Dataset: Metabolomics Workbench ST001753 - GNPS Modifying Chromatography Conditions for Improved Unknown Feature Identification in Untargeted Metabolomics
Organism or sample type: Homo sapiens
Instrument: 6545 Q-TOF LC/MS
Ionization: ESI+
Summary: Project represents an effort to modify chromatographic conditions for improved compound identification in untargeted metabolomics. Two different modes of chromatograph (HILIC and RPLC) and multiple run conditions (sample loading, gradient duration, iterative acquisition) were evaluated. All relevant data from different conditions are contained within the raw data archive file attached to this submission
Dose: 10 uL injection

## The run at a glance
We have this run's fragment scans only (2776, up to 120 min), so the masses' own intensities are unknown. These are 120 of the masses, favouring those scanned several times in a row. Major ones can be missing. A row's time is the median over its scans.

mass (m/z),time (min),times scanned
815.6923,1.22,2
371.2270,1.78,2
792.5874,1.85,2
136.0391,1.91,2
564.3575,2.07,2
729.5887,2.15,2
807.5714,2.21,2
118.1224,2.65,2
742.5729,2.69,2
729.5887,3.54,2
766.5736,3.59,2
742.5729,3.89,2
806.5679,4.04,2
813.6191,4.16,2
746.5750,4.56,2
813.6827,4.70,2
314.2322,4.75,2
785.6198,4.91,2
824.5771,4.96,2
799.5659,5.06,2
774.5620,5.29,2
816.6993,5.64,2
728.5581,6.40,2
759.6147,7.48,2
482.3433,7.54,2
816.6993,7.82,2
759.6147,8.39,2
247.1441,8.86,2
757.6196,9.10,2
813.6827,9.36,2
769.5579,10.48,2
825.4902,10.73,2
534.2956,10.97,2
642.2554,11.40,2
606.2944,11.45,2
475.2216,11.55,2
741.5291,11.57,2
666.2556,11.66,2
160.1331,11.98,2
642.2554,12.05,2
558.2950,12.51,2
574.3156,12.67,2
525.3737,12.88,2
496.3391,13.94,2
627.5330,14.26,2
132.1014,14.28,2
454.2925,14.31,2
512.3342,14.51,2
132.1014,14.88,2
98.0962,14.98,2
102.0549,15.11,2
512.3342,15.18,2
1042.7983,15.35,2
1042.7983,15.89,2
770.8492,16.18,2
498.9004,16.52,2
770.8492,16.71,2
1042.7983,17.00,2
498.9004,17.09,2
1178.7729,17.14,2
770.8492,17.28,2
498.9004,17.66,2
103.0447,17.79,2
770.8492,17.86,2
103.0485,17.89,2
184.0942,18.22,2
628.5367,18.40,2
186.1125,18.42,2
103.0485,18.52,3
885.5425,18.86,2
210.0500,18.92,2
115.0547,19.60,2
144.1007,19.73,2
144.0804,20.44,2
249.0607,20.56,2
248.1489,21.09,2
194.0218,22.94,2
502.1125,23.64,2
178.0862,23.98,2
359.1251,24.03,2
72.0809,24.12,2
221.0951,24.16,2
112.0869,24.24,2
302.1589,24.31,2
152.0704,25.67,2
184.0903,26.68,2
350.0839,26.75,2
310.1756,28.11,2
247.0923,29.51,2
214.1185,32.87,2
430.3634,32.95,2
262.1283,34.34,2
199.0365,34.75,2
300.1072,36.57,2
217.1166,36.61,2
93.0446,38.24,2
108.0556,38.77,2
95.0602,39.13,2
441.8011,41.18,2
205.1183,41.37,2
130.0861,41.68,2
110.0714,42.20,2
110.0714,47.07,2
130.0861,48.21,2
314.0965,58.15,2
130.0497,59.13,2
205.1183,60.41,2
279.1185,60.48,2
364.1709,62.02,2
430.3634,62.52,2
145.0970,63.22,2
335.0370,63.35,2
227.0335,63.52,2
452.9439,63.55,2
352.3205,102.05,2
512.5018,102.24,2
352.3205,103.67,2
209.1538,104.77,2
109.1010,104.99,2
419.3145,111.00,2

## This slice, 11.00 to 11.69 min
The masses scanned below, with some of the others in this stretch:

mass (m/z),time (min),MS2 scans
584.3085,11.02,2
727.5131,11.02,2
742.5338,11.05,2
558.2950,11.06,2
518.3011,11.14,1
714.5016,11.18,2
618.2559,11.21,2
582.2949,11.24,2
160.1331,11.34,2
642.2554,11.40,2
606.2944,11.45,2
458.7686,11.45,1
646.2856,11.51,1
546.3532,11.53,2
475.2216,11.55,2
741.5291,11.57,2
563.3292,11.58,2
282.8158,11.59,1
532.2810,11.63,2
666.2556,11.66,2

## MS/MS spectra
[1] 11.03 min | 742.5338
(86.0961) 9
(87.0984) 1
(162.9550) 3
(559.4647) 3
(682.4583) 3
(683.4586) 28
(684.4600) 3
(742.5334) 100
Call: Ion C39H78NNaO8P+, likely [M+Na]+ of C39H78NO8P; structure open.
Annotated peaks:
  m/z 86.0961 C5H12N+
  m/z 683.4586 C36H69NaO8P+ (C3H9N lost)
  m/z 742.5334 precursor

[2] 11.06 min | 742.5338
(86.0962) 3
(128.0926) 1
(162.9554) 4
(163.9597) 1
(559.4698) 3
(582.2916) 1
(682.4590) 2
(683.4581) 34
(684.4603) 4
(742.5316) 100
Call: Best ion formula, uncertain: C39H78NNaO8P+.

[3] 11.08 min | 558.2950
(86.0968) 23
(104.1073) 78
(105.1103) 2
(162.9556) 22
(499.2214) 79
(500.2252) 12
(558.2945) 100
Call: Tentatively the lipid LPC 18:2 (C26H50NO7P, [M+K]+).
Annotated peaks:
  m/z 86.0968 C5H12N+
  m/z 104.1073 C5H14NO+
  m/z 162.9556 C2H5KO4P+
  m/z 499.2214 C23H41KO7P+ (C3H9N lost)
  m/z 558.2945 precursor

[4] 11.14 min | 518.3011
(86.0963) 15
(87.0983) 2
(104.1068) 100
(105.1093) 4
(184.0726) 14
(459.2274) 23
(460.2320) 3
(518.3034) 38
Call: Losses from the precursor: C3H9N to 459.2274. By mass alone: 104.1068 C5H14NO+, 86.0963 C5H12N+. Tentative formulas, best first: C31H40N3O4+ 0.32. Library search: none.

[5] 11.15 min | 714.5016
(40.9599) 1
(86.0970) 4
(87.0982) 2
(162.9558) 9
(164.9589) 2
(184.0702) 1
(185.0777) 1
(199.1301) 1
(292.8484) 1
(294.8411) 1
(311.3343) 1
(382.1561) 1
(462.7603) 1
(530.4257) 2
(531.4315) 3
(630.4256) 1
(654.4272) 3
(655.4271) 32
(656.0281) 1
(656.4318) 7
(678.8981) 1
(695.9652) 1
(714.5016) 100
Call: Best ion formula, uncertain: C37H74NNaO8P+.

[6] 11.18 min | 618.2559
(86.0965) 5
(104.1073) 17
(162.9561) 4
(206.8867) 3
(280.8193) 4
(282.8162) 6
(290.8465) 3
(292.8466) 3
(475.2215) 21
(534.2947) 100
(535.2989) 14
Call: By mass alone: 104.1073 C5H14NO+, 86.0965 C5H12N+. Formula: undetermined. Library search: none.

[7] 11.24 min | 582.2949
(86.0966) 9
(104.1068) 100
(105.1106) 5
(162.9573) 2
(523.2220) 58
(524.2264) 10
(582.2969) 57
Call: Tentatively the lipid LPC 20:4 (C28H50NO7P, [M+K]+).
Annotated peaks:
  m/z 86.0966 C5H12N+
  m/z 104.1068 C5H14NO+
  m/z 523.2220 C25H41KO7P+ (C3H9N lost)
  m/z 582.2969 precursor

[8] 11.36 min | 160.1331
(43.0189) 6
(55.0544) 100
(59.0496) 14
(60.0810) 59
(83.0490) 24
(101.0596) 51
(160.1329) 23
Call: The ion is C8H18NO2+.
Annotated peaks:
  m/z 55.0544 C4H7+
  m/z 59.0496 C3H7O+
  m/z 60.0810 C3H10N+
  m/z 83.0490 C5H7O+
  m/z 101.0596 C5H9O2+ (C3H9N lost)
  m/z 160.1329 precursor

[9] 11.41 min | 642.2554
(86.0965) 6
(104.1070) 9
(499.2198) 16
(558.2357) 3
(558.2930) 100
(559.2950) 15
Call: By mass alone: 104.1070 C5H14NO+, 86.0965 C5H12N+. Formula: undetermined. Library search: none.

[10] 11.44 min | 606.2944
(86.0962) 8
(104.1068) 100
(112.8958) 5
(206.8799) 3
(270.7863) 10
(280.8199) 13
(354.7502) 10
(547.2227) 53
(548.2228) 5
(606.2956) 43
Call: Tentatively the lipid LPC 22:6 (C30H50NO7P, [M+K]+). Another ion of the same compound would help confirm this.
Annotated peaks:
  m/z 86.0962 C5H12N+
  m/z 104.1068 C5H14NO+
  m/z 547.2227 C27H41KO7P+ (C3H9N lost)
  m/z 606.2956 precursor

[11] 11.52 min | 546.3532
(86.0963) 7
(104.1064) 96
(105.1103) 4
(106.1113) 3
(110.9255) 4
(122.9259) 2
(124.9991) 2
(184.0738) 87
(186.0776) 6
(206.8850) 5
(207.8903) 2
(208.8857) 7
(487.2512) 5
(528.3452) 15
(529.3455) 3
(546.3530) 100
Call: lysophosphatidylcholine; LPC 20:3; C28H52NO7P; [M+H]+.
Annotated peaks:
  m/z 86.0963 C5H12N+
  m/z 104.1064 C5H14NO+
  m/z 184.0738 C5H15NO4P+
  m/z 528.3452 C28H51NO6P+ (H2O lost)
  m/z 546.3530 precursor

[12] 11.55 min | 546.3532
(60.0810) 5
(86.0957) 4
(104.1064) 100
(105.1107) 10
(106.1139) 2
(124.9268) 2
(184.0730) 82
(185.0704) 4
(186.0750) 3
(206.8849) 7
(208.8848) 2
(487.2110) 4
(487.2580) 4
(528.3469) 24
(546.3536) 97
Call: Probably LPC 18:0, C26H54NO7P, as [M+Na]+. Another ion of the same compound would help confirm this.
Annotated peaks:
  m/z 60.0810 C3H10N+
  m/z 104.1064 C5H14NO+
  m/z 546.3536 precursor

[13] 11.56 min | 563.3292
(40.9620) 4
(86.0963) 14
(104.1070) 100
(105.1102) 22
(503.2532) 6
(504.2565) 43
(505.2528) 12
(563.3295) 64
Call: Losses from the precursor: C3H9N to 504.2565. By mass alone: 104.1070 C5H14NO+, 86.0963 C5H12N+. Tentative formulas, best first: C28H48N2NaO8+ 0.37. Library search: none.

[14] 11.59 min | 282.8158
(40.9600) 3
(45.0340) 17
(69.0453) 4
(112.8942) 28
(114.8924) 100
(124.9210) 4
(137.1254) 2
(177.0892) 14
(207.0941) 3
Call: Likely inorganic or metal-containing ion.

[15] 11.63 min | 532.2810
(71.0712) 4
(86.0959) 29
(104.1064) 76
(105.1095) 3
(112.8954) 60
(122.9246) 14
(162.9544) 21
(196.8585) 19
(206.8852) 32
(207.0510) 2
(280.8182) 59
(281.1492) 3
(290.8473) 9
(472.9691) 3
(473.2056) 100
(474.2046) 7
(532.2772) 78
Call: By mass alone: 104.1064 C5H14NO+, 86.0959 C5H12N+. Formula: undetermined. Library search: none.

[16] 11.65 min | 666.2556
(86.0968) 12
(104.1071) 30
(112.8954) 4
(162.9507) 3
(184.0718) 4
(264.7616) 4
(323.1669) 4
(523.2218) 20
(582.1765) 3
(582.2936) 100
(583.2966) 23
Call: By mass alone: 104.1071 C5H14NO+, 86.0968 C5H12N+. Formula: undetermined. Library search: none.

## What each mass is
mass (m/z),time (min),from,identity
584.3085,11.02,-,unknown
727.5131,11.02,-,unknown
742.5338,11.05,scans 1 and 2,probably C39H78NO8P [M+Na]+
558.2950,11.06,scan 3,"tentatively LPC 18:2, C26H50NO7P [M+K]+"
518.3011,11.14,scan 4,unknown
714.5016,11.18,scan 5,tentatively C37H74NNaO8P+
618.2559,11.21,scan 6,unknown
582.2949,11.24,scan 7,"tentatively LPC 20:4, C28H50NO7P [M+K]+"
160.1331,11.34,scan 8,C8H18NO2+
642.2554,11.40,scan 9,unknown
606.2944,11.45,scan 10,"tentatively LPC 22:6, C30H50NO7P [M+K]+"
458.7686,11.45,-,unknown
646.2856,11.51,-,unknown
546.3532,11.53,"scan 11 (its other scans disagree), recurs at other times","LPC 20:3, C28H52NO7P [M+H]+ (perhaps background, or a peak's tail)"
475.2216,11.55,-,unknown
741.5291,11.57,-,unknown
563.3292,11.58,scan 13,unknown
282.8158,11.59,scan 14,probably an inorganic or metal-containing ion
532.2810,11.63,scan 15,unknown
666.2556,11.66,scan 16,unknown